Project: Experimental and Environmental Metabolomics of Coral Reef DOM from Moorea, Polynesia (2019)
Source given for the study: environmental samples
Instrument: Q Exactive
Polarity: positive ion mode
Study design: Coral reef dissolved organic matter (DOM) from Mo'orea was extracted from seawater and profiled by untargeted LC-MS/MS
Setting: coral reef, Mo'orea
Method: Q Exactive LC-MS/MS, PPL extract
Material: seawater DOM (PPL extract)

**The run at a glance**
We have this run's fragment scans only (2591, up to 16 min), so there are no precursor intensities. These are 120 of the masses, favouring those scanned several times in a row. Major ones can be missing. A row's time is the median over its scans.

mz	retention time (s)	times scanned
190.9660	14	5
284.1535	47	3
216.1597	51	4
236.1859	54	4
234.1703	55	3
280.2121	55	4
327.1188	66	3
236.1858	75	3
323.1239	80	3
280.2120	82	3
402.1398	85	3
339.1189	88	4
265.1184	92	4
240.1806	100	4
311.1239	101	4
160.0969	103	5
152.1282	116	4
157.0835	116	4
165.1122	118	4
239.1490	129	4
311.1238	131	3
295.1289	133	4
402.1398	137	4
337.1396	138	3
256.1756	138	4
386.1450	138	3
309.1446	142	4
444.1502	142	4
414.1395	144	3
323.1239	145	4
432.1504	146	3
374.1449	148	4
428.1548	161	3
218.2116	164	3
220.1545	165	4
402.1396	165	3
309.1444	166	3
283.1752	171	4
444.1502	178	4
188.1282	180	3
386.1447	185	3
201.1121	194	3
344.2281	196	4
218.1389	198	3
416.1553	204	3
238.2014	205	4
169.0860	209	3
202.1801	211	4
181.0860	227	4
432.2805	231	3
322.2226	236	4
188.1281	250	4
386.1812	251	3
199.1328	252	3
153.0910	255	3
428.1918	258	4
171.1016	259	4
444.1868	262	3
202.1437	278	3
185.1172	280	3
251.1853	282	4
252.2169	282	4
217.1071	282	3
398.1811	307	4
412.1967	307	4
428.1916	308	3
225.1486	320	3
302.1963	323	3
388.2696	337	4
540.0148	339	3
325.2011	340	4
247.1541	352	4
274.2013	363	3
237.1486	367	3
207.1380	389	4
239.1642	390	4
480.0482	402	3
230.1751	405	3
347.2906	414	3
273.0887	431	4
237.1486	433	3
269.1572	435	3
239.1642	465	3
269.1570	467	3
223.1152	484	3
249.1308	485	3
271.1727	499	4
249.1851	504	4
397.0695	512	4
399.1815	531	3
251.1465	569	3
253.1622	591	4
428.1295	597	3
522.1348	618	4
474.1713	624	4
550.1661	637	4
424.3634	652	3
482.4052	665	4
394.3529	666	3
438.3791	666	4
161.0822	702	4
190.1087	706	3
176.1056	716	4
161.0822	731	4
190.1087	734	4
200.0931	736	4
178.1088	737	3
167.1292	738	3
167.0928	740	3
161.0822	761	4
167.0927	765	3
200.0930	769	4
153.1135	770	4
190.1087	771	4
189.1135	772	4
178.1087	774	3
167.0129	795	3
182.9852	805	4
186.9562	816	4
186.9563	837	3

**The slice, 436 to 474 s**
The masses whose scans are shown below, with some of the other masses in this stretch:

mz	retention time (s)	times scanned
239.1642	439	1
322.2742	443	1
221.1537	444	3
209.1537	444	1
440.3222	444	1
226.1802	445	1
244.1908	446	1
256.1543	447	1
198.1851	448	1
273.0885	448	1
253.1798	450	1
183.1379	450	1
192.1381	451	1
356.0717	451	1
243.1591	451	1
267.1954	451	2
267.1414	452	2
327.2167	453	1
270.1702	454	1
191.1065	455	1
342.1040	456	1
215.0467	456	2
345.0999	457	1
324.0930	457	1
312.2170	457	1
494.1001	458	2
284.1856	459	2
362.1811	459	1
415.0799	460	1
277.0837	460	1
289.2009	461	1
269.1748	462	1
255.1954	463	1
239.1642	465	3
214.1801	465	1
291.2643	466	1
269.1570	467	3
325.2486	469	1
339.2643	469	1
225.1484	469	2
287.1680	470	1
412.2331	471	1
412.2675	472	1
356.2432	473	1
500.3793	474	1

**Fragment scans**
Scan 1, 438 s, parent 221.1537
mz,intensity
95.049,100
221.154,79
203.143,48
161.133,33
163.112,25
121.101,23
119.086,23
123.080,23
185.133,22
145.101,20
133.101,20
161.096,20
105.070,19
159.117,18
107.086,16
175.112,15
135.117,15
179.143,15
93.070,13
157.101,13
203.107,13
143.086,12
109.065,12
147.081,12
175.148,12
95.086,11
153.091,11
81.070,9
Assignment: Ion formula C14H21O2+; adduct and structure open. (p = 1.00).
Peak formulas, by exact mass: 81.070 C6H9+; 93.070 C7H9+; 95.049 C6H7O+; 95.086 C7H11+; 105.070 C8H9+; 107.086 C8H11+; 109.065 C7H9O+; 119.086 C9H11+; 123.080 C8H11O+; 133.101 C10H13+; 135.117 C10H15+; 143.086 C11H11+; 145.101 C11H13+; 147.081 C10H11O+; 153.091 C9H13O2+; 157.101 C12H13+; 159.117 C12H15+; 161.096 C11H13O+; 161.133 C12H17+; 163.112 C11H15O+; 175.112 C12H15O+; 175.148 C13H19+; 179.143 C12H19O+; 185.133 C14H17+; 203.143 C14H19O+; 221.154 C14H21O2+ (precursor)

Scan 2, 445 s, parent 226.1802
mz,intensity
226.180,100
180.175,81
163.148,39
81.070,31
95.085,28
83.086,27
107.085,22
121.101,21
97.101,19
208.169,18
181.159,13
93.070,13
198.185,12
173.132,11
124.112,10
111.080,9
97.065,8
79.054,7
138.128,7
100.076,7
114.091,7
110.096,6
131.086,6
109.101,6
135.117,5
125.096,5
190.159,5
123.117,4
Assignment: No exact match. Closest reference: Brassylic acid, O=C(O)CCCCCCCCCCCC(=O)O ([M+H-H2O]+ 227.1642), shifted by -0.9840 (+HN -O). That gives C13H24NO2+. Suggests O replaced by NH (such as acid to amide). The scaffold is a hypothesis.
Peak formulas, by exact mass: 79.054 C6H7+; 81.070 C6H9+; 83.086 C6H11+; 93.070 C7H9+; 95.085 C7H11+; 97.065 C6H9O+; 97.101 C7H13+; 100.076 C5H10NO+; 107.085 C8H11+; 109.101 C8H13+; 110.096 C7H12N+; 111.080 C7H11O+; 114.091 C6H12NO+; 123.117 C9H15+; 124.112 C8H14N+; 125.096 C8H13O+; 131.086 C10H11+; 135.117 C10H15+; 138.128 C9H16N+; 163.148 C12H19+; 173.132 C13H17+; 180.175 C12H22N+; 181.159 C12H21O+; 190.159 C13H20N+; 208.169 C13H22NO+; 226.180 C13H24NO2+ (precursor)

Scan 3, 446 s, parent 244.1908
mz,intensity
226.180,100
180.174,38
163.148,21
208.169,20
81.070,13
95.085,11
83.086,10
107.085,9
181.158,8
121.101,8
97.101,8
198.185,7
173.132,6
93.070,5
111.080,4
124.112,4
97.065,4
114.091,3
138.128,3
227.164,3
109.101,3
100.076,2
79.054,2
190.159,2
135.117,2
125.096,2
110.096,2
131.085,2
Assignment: C13H26NO3+; most likely C13H25NO3 as [M+H]+. No structure assigned. (p = 0.99). Likely class: Fatty Acyls.
Chance of each structure for C13H25NO3 [M+H]+: 13-amino-13-oxotridecanoic acid, NC(=O)CCCCCCCCCCCC(=O)O (in silico), p=21%; other, p=79%
Peak formulas, by exact mass: 81.070 C6H9+; 83.086 C6H11+; 93.070 C7H9+; 95.085 C7H11+; 97.101 C7H13+; 107.085 C8H11+; 163.148 C12H19+; 173.132 C13H17+; 180.174 C12H22N+; 181.158 C12H21O+; 198.185 C12H24NO+; 208.169 C13H22NO+; 226.180 C13H24NO2+

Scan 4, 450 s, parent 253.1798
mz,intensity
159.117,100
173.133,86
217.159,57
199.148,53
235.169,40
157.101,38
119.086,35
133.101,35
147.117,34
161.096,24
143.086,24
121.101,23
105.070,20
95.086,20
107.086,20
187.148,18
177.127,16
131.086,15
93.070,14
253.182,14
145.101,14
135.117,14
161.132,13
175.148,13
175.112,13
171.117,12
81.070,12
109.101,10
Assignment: C15H25O3+; most likely C15H24O3 as [M+H]+. No structure assigned. (p = 0.84).
Peak formulas, by exact mass: 81.070 C6H9+; 93.070 C7H9+; 95.086 C7H11+; 105.070 C8H9+; 107.086 C8H11+; 109.101 C8H13+; 119.086 C9H11+; 131.086 C10H11+; 133.101 C10H13+; 135.117 C10H15+; 147.117 C11H15+; 157.101 C12H13+; 159.117 C12H15+; 161.132 C12H17+; 171.117 C13H15+; 173.133 C13H17+; 175.112 C12H15O+; 175.148 C13H19+; 177.127 C12H17O+; 187.148 C14H19+; 199.148 C15H19+; 217.159 C15H21O+; 235.169 C15H23O2+; 253.182 C15H25O3+ (precursor)

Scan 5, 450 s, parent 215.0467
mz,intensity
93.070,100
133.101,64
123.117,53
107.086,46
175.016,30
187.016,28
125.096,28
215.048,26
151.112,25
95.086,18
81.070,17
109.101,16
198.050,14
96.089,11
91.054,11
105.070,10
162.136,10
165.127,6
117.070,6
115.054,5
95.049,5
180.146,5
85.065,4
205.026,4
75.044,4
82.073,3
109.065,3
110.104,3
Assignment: C9H12O4P+; most likely C9H11O4P as [M+H]+. No structure assigned. (p = 0.89).
Peak formulas, by exact mass: 81.070 C6H9+; 85.065 C5H9O+; 91.054 C7H7+; 93.070 C7H9+; 95.049 C6H7O+; 95.086 C7H11+; 105.070 C8H9+; 107.086 C8H11+; 115.054 C9H7+; 117.070 C9H9+; 175.016 C6H8O4P+; 187.016 C7H8O4P+; 215.048 C9H12O4P+ (precursor)

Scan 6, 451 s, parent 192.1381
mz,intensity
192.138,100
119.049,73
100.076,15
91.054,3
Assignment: Best structure, with high confidence: DEET, CCN(CC)C(=O)c1cccc(C)c1 (C12H17NO, [M+H]+). (p = 0.94). Likely class: Benzene and substituted derivatives.
Chance of each structure for C12H17NO [M+H]+: DEET, CCN(CC)C(=O)c1cccc(C)c1, p=94%; other, p=6%
Peak formulas, by exact mass: 100.076 C5H10NO+ (*C(=O)N(CC)CC); 119.049 C8H7O+ (*C(=O)c1cccc(C)c1); 192.138 C12H18NO+ (precursor)

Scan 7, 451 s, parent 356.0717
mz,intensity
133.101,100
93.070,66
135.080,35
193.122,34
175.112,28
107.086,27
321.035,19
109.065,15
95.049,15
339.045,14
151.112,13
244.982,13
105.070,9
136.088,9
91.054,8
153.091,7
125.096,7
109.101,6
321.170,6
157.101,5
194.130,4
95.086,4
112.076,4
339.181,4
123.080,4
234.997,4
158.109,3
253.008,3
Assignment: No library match. Tentative formulas, best first: C16H19ClNO4S+, score 0.41. Neutral losses: NH3 to 339.045, H2O + NH3 to 321.035. Low-mass fragments fit 153.091 C9H13O2+, 151.112 C10H15O+, 135.080 C9H11O+, 133.101 C10H13+, 125.096 C8H13O+, 109.101 C8H13+, 109.065 C7H9O+, 107.086 C8H11+, 105.070 C8H9+, 95.049 C6H7O+, 93.070 C7H9+, 91.054 C7H7+.

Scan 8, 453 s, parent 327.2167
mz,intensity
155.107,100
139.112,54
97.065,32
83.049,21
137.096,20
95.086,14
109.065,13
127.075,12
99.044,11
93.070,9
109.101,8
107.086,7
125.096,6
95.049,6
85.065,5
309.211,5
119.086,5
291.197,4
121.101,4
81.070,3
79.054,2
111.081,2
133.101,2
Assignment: C18H31O5+; most likely C18H30O5 as [M+H]+. No structure assigned. (p = 0.86).
Peak formulas, by exact mass: 83.049 C5H7O+; 85.065 C5H9O+; 93.070 C7H9+; 95.049 C6H7O+; 95.086 C7H11+; 97.065 C6H9O+; 99.044 C5H7O2+; 107.086 C8H11+; 109.065 C7H9O+; 109.101 C8H13+; 119.086 C9H11+; 125.096 C8H13O+; 127.075 C7H11O2+; 137.096 C9H13O+; 139.112 C9H15O+; 155.107 C9H15O2+; 291.197 C18H27O3+

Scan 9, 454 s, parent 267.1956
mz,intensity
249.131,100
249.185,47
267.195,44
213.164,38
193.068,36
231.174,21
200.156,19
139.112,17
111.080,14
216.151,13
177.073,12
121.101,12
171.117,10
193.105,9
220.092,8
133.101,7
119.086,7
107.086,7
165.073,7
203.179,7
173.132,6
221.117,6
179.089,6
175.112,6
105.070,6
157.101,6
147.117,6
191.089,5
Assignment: C16H27O3+; most likely C16H26O3 as [M+H]+. No structure assigned. (p = 0.75).
Peak formulas, by exact mass: 105.070 C8H9+; 107.086 C8H11+; 111.080 C7H11O+; 119.086 C9H11+; 133.101 C10H13+; 139.112 C9H15O+; 147.117 C11H15+; 171.117 C13H15+; 173.132 C13H17+; 200.156 C15H20+•; 203.179 C15H23+; 213.164 C16H21+; 216.151 C15H20O+•; 231.174 C16H23O+; 249.185 C16H25O2+; 267.195 C16H27O3+ (precursor)

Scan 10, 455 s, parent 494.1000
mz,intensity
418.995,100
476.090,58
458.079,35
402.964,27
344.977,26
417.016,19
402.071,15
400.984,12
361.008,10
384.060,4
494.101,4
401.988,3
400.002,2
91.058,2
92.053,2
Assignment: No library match. No confident formula. Neutral losses: H2O to 476.090, 2 H2O to 458.079.

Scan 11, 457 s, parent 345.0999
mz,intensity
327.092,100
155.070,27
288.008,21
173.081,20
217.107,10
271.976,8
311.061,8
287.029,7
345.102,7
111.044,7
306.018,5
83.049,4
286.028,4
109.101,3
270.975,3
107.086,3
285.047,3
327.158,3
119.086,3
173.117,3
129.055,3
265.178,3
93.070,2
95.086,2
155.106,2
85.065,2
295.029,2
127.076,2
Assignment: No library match. No confident formula. Low-mass fragments fit 173.081 C8H13O4+, 155.070 C8H11O3+, 111.044 C6H7O2+.

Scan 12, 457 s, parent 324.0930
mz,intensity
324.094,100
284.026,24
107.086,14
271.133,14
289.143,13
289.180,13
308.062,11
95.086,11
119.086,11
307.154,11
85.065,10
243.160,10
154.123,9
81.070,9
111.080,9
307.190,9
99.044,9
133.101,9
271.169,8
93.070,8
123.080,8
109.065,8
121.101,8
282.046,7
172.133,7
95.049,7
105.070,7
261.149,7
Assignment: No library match. No confident formula. Neutral losses: C3H6 to 282.046. Low-mass fragments fit 123.080 C8H11O+, 119.086 C9H11+, 111.080 C7H11O+, 109.065 C7H9O+, 107.086 C8H11+, 105.070 C8H9+, 99.044 C5H7O2+, 95.086 C7H11+, 95.049 C6H7O+, 93.070 C7H9+, 85.065 C5H9O+, 81.070 C6H9+.

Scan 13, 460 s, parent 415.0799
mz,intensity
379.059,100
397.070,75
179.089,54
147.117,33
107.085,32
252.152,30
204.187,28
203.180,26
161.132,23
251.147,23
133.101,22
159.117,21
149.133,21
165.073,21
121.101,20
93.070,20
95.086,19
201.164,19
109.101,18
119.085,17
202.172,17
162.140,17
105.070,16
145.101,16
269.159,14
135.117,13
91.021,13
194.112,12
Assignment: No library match. Tentative formulas, best first: C16H24BrN4O2S+, score 0.44. Neutral losses: H2O to 397.070, 2 H2O to 379.059. Low-mass fragments fit 161.132 C12H17+, 159.117 C12H15+, 149.133 C11H17+, 147.117 C11H15+, 145.101 C11H13+, 135.117 C10H15+, 133.101 C10H13+, 119.085 C9H11+, 109.101 C8H13+, 107.085 C8H11+, 105.070 C8H9+, 95.086 C7H11+, 93.070 C7H9+.

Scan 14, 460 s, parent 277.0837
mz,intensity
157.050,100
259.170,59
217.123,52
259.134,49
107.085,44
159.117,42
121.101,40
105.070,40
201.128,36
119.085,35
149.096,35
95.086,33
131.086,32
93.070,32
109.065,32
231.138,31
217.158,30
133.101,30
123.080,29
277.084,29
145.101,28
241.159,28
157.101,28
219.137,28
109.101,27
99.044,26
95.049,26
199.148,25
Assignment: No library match. No confident formula. Low-mass fragments fit 157.101 C12H13+, 157.050 C7H9O4+, 149.096 C10H13O+, 133.101 C10H13+, 131.086 C10H11+, 123.080 C8H11O+, 119.085 C9H11+, 109.101 C8H13+, 109.065 C7H9O+, 107.085 C8H11+, 105.070 C8H9+, 99.044 C5H7O2+, 95.086 C7H11+, 95.049 C6H7O+, 93.070 C7H9+.

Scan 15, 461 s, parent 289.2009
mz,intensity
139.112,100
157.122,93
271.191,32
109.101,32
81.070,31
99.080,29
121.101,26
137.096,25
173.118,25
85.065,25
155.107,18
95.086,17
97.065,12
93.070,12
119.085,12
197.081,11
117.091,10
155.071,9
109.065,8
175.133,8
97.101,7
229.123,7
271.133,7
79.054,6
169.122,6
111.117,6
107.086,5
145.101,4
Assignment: Ion formula C15H29O5+; adduct and structure open. (p = 0.98).
Peak formulas, by exact mass: 79.054 C6H7+; 81.070 C6H9+; 85.065 C5H9O+; 93.070 C7H9+; 95.086 C7H11+; 97.065 C6H9O+; 97.101 C7H13+; 99.080 C6H11O+; 107.086 C8H11+; 109.065 C7H9O+; 109.101 C8H13+; 111.117 C8H15+; 117.091 C6H13O2+; 119.085 C9H11+; 137.096 C9H13O+; 139.112 C9H15O+; 145.101 C11H13+; 155.071 C8H11O3+; 155.107 C9H15O2+; 157.122 C9H17O2+; 169.122 C10H17O2+; 173.118 C9H17O3+; 175.133 C9H19O3+; 271.191 C15H27O4+

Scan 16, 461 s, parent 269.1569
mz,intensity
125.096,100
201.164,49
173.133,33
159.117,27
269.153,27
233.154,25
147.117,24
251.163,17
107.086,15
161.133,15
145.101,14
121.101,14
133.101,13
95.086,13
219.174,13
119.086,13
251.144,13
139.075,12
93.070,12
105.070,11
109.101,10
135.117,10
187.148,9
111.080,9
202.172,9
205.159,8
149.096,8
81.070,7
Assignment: C15H25O2S+; most likely C15H24O2S as [M+H]+. No structure assigned. (p = 0.72).
Peak formulas, by exact mass: 81.070 C6H9+; 93.070 C7H9+; 95.086 C7H11+; 105.070 C8H9+; 107.086 C8H11+; 109.101 C8H13+; 111.080 C7H11O+; 119.086 C9H11+; 125.096 C8H13O+; 133.101 C10H13+; 135.117 C10H15+; 139.075 C8H11O2+; 145.101 C11H13+; 147.117 C11H15+; 149.096 C10H13O+; 159.117 C12H15+; 161.133 C12H17+; 173.133 C13H17+; 187.148 C14H19+; 201.164 C15H21+; 205.159 C14H21O+; 219.174 C15H23O+; 233.154 C15H21O2+

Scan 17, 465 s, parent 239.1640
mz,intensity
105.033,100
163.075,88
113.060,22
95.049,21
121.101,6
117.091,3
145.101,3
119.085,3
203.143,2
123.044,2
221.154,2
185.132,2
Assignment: C14H23O3+; most likely C14H22O3 as [M+H]+. No structure assigned. (p = 0.85).
Peak formulas, by exact mass: 95.049 C6H7O+; 105.033 C7H5O+; 113.060 C6H9O2+

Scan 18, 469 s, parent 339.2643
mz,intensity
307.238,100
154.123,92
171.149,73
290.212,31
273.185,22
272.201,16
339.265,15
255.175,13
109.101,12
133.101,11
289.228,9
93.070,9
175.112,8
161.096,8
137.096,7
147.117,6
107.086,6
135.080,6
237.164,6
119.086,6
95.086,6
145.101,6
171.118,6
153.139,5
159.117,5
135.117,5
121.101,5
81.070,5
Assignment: Best ion formula, uncertain: C19H35N2O3+. (p = 0.75).
Peak formulas, by exact mass: 81.070 C6H9+; 93.070 C7H9+; 95.086 C7H11+; 107.086 C8H11+; 109.101 C8H13+; 119.086 C9H11+; 133.101 C10H13+; 135.080 C9H11O+; 135.117 C10H15+; 137.096 C9H13O+; 145.101 C11H13+; 147.117 C11H15+; 153.139 C9H17N2+; 154.123 C9H16NO+; 159.117 C12H15+; 161.096 C11H13O+; 171.149 C9H19N2O+; 175.112 C12H15O+; 272.201 C18H26NO+; 289.228 C18H29N2O+; 290.212 C18H28NO2+; 307.238 C18H31N2O2+; 339.265 C19H35N2O3+ (precursor)

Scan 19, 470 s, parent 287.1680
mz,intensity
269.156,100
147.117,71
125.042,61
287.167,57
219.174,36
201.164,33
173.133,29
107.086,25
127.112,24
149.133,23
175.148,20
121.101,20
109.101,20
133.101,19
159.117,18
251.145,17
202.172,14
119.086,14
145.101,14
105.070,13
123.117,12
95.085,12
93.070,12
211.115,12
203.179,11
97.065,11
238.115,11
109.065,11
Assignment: Best ion formula, uncertain: C15H27O3S+. Another ion of the same compound would help confirm this. (p = 0.85).
Peak formulas, by exact mass: 93.070 C7H9+; 95.085 C7H11+; 97.065 C6H9O+; 105.070 C8H9+; 107.086 C8H11+; 109.065 C7H9O+; 109.101 C8H13+; 119.086 C9H11+; 123.117 C9H15+; 125.042 C7H9S+; 127.112 C8H15O+; 133.101 C10H13+; 145.101 C11H13+; 147.117 C11H15+; 149.133 C11H17+; 159.117 C12H15+; 173.133 C13H17+; 175.148 C13H19+; 201.164 C15H21+; 202.172 C15H22+•; 203.179 C15H23+; 211.115 C12H19OS+; 219.174 C15H23O+; 269.156 C15H25O2S+; 287.167 C15H27O3S+ (precursor)

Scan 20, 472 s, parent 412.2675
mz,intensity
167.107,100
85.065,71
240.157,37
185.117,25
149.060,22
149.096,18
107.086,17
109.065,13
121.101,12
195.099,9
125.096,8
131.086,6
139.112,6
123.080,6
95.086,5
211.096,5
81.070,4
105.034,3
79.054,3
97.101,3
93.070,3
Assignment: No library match. Tentative formulas, best first: C20H39NNaO6+, score 0.09. Low-mass fragments fit 167.107 C10H15O2+, 149.096 C10H13O+, 139.112 C9H15O+, 131.086 C10H11+, 125.096 C8H13O+, 123.080 C8H11O+, 109.065 C7H9O+, 107.086 C8H11+, 95.086 C7H11+, 85.065 C5H9O+.

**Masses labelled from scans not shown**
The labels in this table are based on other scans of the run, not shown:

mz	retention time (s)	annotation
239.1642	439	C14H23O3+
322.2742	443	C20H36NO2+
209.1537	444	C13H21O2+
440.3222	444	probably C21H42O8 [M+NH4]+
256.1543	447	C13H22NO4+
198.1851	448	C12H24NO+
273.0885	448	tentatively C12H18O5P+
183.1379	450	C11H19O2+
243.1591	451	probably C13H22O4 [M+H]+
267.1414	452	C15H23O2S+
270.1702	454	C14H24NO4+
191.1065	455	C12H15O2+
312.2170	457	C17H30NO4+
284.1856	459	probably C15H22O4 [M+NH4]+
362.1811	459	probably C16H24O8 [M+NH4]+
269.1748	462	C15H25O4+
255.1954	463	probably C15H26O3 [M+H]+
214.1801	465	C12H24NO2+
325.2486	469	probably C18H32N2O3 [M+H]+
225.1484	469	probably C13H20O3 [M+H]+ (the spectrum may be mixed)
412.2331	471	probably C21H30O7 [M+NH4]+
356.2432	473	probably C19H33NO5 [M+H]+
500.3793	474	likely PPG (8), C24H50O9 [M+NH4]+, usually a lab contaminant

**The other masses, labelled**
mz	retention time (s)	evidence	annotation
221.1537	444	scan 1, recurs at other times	C14H21O2+ (perhaps background, or a peak's tail)
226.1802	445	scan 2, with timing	probably [M+H-H2O]+ of the molecule that gives 244.1908 (C13H25NO3)
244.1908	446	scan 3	probably C13H25NO3 [M+H]+
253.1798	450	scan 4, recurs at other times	probably C15H24O3 [M+H]+ (perhaps background, or a peak's tail)
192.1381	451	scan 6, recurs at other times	DEET, C12H17NO [M+H]+ (perhaps background, or a peak's tail)
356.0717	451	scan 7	unknown
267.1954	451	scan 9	probably C16H26O3 [M+H]+
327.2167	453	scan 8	probably C18H30O5 [M+H]+
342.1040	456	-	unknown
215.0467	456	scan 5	probably C9H11O4P [M+H]+
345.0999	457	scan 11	unknown
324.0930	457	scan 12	unknown
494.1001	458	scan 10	unknown
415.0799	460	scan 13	unknown
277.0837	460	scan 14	unknown
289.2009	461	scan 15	C15H29O5+
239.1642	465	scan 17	probably C14H22O3 [M+H]+
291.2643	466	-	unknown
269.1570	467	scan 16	probably C15H24O2S [M+H]+
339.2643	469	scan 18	tentatively C19H35N2O3+
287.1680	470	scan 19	tentatively C15H27O3S+
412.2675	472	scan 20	unknown

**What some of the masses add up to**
- At 446 s, 2 masses probably come from one molecule, C13H25NO3: 244.1908 [M+H]+ and 226.1802 [M+H-H2O]+.